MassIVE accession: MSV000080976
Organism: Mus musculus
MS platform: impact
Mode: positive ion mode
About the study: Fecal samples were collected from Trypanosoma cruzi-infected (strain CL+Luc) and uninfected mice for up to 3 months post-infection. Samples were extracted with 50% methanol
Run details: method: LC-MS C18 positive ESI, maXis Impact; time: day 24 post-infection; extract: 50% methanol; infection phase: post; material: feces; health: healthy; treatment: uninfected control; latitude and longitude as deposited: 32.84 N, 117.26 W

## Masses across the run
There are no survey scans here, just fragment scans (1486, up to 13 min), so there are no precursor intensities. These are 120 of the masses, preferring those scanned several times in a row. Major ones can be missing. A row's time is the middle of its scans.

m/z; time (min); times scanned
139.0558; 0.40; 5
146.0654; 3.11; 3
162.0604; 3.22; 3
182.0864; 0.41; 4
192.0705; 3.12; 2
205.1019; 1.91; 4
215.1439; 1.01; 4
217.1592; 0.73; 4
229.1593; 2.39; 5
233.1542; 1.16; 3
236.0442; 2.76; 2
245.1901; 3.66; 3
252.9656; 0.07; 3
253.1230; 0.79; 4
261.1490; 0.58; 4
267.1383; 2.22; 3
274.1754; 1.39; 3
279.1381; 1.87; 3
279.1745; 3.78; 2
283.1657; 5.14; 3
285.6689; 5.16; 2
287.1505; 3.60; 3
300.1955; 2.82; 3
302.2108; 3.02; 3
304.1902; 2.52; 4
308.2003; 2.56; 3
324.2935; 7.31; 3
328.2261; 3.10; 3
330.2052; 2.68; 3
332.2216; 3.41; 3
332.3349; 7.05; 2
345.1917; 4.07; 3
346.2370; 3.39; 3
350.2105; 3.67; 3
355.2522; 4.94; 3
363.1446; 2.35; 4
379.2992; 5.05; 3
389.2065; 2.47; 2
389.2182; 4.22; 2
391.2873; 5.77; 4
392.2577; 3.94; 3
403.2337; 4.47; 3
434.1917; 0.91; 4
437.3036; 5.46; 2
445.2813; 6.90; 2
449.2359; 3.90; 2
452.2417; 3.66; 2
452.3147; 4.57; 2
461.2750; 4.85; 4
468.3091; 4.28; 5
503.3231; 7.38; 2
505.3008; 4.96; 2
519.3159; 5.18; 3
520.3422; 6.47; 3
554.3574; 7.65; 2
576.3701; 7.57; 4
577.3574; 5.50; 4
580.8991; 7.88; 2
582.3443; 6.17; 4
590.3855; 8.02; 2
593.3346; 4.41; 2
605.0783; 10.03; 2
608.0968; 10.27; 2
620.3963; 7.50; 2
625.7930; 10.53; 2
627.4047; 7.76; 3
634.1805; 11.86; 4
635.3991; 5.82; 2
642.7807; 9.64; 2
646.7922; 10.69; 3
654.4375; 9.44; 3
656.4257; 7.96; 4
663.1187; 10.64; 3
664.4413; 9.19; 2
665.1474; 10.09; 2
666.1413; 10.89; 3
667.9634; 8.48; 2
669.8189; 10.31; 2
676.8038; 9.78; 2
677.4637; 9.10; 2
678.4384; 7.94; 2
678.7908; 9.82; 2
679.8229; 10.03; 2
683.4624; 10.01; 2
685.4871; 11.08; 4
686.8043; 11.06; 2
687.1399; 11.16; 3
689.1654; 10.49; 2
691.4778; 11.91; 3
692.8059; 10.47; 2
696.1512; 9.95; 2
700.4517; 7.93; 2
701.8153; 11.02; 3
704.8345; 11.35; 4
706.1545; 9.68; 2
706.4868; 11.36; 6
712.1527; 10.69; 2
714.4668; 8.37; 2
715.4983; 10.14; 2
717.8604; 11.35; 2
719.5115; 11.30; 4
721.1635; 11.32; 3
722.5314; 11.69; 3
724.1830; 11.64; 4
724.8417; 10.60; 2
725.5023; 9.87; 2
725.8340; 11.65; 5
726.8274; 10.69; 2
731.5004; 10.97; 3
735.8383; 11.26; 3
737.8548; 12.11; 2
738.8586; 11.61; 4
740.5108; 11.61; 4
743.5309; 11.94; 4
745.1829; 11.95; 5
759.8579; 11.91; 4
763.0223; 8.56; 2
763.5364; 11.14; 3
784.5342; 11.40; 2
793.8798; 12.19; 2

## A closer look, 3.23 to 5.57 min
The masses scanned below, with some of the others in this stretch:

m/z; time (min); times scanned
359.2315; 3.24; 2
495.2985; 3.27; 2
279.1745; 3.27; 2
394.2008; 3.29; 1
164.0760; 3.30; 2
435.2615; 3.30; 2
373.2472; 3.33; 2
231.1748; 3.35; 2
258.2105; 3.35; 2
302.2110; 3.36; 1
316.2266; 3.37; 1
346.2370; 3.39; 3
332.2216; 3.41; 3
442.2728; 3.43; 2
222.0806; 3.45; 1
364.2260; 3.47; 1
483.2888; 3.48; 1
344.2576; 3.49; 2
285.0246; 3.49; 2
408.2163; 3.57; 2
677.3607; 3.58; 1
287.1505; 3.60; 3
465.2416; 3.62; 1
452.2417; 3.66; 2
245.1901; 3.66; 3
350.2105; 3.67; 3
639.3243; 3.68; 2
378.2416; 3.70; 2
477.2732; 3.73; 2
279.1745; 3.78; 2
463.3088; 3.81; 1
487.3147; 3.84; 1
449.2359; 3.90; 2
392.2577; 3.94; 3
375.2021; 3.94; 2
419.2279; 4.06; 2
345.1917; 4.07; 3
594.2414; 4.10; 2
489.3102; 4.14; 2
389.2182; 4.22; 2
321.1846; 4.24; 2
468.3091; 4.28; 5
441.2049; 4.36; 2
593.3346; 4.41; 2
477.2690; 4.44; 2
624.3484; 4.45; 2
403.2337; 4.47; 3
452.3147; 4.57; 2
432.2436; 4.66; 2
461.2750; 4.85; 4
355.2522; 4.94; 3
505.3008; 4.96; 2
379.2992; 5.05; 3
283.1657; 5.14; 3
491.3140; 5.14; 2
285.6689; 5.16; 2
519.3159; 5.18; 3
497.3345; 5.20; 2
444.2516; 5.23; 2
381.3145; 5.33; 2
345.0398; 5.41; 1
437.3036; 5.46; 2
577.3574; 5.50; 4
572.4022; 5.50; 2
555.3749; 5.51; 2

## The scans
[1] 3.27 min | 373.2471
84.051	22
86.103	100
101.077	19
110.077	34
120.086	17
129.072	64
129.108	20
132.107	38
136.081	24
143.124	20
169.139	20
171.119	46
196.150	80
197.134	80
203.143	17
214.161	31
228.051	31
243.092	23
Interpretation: Ion formula C17H33N4O5+; adduct and structure open. A better scan would help confirm this. Much of the strong signal is not assigned to this ion.

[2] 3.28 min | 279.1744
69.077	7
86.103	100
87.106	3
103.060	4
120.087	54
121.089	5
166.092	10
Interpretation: Best ion formula, uncertain: C15H23N2O3+. A better scan would help confirm this. Much of the strong signal is not assigned to this ion.

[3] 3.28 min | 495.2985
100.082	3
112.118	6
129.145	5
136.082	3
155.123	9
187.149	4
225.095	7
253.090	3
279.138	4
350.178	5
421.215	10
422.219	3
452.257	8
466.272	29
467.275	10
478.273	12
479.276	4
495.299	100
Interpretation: Likely formula C28H38N4O4 ([M+H]+, ion C28H39N4O4+). (p = 0.76). Likely class: Macrolactams.
Candidates for C28H38N4O4 [M+H]+, with the chance of each:
- O=C1CC2NCCCNCCCCN(CCCN1)C(=O)CCc1ccc(O)c(c1)Oc1ccc2cc1 (in silico) (0.17)
- none of these (0.83)
Fragment ions:
- m/z 187.149 C14H19+
- m/z 350.178 C22H24NO3+
- m/z 421.215 C25H29N2O4+ loss of C3H10N2
- m/z 452.257 C26H34N3O4+ loss of C2H5N
- m/z 466.272 C27H36N3O4+ loss of CH3N
- m/z 478.273 C28H36N3O4+ loss of NH3
- m/z 495.299 C28H39N4O4+ (precursor)

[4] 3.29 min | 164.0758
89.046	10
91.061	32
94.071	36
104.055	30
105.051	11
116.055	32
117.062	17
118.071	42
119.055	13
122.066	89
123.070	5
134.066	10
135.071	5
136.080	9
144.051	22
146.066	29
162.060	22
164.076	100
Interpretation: Best ion formula, uncertain: C6H14NO2S+. A better scan would help confirm this. Much of the strong signal is not assigned to this ion.

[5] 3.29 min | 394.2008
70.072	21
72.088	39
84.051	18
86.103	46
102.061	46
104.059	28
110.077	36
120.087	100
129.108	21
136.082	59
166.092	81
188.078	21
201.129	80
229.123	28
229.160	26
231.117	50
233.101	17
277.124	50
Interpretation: Best ion formula, uncertain: C19H28N3O6+. A better scan would help confirm this.

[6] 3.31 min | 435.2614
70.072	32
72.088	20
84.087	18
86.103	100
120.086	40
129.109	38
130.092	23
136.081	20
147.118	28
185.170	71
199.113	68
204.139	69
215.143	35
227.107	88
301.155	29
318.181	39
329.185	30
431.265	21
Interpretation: Best ion formula, uncertain: C22H35N4O5+. This spectrum alone may not be enough to confirm it. (p = 0.65).
Fragment ions:
- m/z 147.118 C11H15+
- m/z 199.113 C14H15O+
- m/z 204.139 C13H18NO+
- m/z 227.107 C15H15O2+
- m/z 318.181 C17H24N3O3+

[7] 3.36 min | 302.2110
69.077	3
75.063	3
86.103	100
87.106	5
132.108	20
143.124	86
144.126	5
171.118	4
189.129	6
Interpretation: Likely formula C14H27N3O4 ([M+H]+, ion C14H28N3O4+). Much of the strong signal is not assigned to this ion.

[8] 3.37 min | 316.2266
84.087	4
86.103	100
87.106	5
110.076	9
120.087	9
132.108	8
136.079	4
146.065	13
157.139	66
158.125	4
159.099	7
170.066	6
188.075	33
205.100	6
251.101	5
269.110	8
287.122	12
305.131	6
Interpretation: Likely formula C15H29N3O4 ([M+H]+, ion C15H30N3O4+). Much of the strong signal is not assigned to this ion.

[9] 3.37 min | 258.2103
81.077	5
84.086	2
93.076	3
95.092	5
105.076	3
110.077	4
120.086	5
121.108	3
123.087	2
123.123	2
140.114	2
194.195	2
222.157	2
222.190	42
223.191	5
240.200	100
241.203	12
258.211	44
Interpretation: Best ion formula, uncertain: C14H28NO3+. A better scan would help confirm this.

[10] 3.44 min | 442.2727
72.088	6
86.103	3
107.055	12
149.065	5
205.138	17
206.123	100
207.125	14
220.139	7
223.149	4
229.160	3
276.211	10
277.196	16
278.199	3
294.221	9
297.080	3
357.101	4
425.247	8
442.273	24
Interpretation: Best ion formula, uncertain: C25H36N3O4+. A better scan would help confirm this. Much of the strong signal is not assigned to this ion.

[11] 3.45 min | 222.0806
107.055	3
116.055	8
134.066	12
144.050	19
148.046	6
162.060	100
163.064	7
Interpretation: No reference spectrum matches. Formula candidates: C8H16NO4S+ 0.17. Losses from the precursor: C2H4O2 to 162.060.

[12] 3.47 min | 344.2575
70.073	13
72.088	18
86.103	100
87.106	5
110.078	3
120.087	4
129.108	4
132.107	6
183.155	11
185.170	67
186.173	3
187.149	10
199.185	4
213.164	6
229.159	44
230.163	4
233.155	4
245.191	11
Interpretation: Best ion formula, uncertain: C17H34N3O4+. A better scan would help confirm this. Much of the strong signal is not assigned to this ion.

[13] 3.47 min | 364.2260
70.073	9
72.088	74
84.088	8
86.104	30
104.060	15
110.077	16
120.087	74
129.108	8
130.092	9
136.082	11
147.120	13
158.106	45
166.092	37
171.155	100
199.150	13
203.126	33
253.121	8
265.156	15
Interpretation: Best ion formula, uncertain: C19H30N3O4+. Much of the strong signal is not assigned to this ion.

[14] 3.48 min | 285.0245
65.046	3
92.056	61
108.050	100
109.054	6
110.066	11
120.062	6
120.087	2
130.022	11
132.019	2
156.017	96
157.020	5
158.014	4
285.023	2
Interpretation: Best ion formula, uncertain: C10H10ClN4O2S+. A better scan would help confirm this. Much of the strong signal is not assigned to this ion.

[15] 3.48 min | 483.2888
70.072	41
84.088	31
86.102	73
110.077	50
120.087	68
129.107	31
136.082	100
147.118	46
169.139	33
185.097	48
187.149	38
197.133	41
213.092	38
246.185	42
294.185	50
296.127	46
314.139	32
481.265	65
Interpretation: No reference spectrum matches. No confident formula. By mass alone: 147.118 C11H15+.

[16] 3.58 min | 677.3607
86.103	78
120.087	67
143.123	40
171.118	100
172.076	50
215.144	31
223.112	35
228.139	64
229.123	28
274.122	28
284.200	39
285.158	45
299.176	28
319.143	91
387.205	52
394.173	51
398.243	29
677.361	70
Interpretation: Best ion formula, uncertain: C31H49N8O9+. (p = 0.58).
Fragment ions:
- m/z 171.118 C13H15+
- m/z 172.076 C11H10NO+
- m/z 215.144 C15H19O+
- m/z 228.139 C15H18NO+
- m/z 677.361 C31H49N8O9+ (precursor)

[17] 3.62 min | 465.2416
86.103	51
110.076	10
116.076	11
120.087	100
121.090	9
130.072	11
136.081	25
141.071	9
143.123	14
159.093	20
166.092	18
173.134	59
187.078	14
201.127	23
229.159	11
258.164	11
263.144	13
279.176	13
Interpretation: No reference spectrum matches. No confident formula. By mass alone: 173.134 C13H17+, 141.071 C11H9+.

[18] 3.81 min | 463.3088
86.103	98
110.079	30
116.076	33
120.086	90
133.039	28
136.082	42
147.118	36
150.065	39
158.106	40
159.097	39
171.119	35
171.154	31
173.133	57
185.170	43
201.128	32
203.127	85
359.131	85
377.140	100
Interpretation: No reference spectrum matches. No confident formula. By mass alone: 171.119 C13H15+, 147.118 C11H15+.

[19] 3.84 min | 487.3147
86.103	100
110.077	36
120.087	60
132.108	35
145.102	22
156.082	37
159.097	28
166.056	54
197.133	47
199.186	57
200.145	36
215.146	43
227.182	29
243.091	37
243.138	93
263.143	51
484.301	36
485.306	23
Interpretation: Ion formula C23H43N4O7+; adduct and structure open. A better scan would help confirm this.

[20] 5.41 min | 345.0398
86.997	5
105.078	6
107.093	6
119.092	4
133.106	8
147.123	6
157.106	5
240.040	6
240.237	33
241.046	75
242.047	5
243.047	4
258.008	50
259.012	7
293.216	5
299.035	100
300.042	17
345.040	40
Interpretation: Likely formula C16H12N2O3S2 ([M+H]+, ion C16H13N2O3S2+).

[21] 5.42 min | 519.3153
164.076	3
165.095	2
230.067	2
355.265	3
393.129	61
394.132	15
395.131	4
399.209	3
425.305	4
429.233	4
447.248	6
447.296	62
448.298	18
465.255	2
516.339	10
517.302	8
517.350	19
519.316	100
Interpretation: Best ion formula, uncertain: C24H48NaO10+. A better scan would help confirm this.

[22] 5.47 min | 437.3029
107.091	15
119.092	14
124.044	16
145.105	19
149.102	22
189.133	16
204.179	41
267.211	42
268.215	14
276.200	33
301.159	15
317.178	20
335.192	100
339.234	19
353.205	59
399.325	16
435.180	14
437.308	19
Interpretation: Best ion formula, uncertain: C27H42NaO3+. This ion alone may not settle the call. Much of the strong signal is not assigned to this ion.

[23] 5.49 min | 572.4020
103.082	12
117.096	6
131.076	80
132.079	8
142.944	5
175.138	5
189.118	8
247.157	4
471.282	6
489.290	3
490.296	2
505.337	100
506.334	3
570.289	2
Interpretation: Likely formula C27H54O11 ([M+NH4]+, ion C27H58NO11+). (p = 0.91). Likely class: Organooxygen compounds. A better scan would help confirm this.
Candidates for C27H54O11 [M+NH4]+, with the chance of each:
- CC(O)COC(C)COC(C)COC(C)COC(C)COC(C)COC(C)COC(C)COC(C)C(=O)O (in silico) (0.19)
- CC(O)COC(C)COC(C)COC(C)C(=O)OC(C)COC(C)COC(C)COC(C)COC(C)CO (0.06)
- CC(O)COC(C)COC(C)COC(C)COC(C)COC(C)COC(C)COC(C)COCCC(=O)O (0.03)
- none of these (0.72)
Fragment ions:
- m/z 247.157 C12H23O5+
- m/z 471.282 C21H43O11+
- m/z 505.337 C26H49O9+

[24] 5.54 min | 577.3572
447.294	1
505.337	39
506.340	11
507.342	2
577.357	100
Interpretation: Comes out with scan 23, and together they fit one molecule, C27H54O11, as [M+NH4]+ there and [M+Na]+ here. The ion is then C27H54NaO11+.

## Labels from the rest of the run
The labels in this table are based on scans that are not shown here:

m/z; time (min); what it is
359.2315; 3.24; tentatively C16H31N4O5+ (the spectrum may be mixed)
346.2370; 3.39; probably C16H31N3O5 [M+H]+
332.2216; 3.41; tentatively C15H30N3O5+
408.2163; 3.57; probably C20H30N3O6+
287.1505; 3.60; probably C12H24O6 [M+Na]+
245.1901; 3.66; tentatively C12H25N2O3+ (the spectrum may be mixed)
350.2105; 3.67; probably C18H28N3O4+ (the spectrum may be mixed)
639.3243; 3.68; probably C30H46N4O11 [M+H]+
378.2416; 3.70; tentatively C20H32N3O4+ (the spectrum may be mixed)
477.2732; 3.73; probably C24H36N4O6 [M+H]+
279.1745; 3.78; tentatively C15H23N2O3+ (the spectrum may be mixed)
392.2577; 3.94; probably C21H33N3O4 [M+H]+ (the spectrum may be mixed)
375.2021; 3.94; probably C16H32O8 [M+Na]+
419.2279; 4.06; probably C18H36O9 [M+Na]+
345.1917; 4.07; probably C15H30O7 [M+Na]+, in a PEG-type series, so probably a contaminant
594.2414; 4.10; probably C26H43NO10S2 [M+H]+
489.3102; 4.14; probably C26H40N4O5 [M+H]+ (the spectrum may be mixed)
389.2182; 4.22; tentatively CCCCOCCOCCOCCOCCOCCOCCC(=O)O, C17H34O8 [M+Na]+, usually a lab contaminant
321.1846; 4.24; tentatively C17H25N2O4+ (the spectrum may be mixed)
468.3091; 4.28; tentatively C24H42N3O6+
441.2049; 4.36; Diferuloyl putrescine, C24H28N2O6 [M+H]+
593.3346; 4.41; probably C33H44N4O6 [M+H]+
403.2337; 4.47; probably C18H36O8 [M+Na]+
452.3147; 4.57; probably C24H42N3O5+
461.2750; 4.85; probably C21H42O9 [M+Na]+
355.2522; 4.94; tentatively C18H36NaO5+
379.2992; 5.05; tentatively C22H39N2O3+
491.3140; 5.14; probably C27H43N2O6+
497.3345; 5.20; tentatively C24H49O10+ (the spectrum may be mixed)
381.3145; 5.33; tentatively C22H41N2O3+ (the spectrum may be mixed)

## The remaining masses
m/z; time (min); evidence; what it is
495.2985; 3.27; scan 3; probably C28H38N4O4 [M+H]+
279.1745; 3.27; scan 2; tentatively C15H23N2O3+ (the spectrum may be mixed)
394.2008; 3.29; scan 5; tentatively C19H28N3O6+
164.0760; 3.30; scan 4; tentatively C6H14NO2S+ (the spectrum may be mixed)
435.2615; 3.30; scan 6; tentatively C22H35N4O5+
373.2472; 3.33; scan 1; probably C17H33N4O5+ (the spectrum may be mixed)
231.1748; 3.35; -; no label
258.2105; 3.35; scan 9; tentatively C14H28NO3+
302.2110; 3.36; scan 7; probably C14H27N3O4 [M+H]+ (the spectrum may be mixed)
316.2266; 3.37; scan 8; probably C15H29N3O4 [M+H]+ (the spectrum may be mixed)
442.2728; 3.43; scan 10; tentatively C25H36N3O4+ (the spectrum may be mixed)
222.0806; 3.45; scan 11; no label
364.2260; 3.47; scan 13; tentatively C19H30N3O4+ (the spectrum may be mixed)
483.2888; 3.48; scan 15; no label
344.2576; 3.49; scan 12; tentatively C17H34N3O4+ (the spectrum may be mixed)
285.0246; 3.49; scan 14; tentatively C10H10ClN4O2S+ (the spectrum may be mixed)
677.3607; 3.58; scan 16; tentatively C31H49N8O9+
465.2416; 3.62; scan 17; no label
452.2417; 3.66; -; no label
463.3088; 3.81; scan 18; no label
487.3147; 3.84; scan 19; probably C23H43N4O7+
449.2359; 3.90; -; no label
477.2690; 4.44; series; likely a PEG-type polymer or detergent, in a series 44.026 Da apart in neutral mass
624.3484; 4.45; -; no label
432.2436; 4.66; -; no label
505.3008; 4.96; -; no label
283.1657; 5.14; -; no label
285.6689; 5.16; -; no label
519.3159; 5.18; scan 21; tentatively C24H48NaO10+
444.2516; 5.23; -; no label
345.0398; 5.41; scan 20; probably C16H12N2O3S2 [M+H]+
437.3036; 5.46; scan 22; tentatively C27H42NaO3+ (the spectrum may be mixed)
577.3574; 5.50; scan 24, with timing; probably [M+Na]+ of the molecule that gives 572.4022 (C27H54O11)
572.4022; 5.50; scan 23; probably C27H54O11 [M+NH4]+
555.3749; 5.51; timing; probably [M+H]+ of the molecule that gives 572.4022 (C27H54O11)

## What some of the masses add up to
- At 5.50 min, 3 masses probably come from one molecule, C27H54O11: 572.4022 [M+NH4]+, 555.3749 [M+H]+ and 577.3574 [M+Na]+.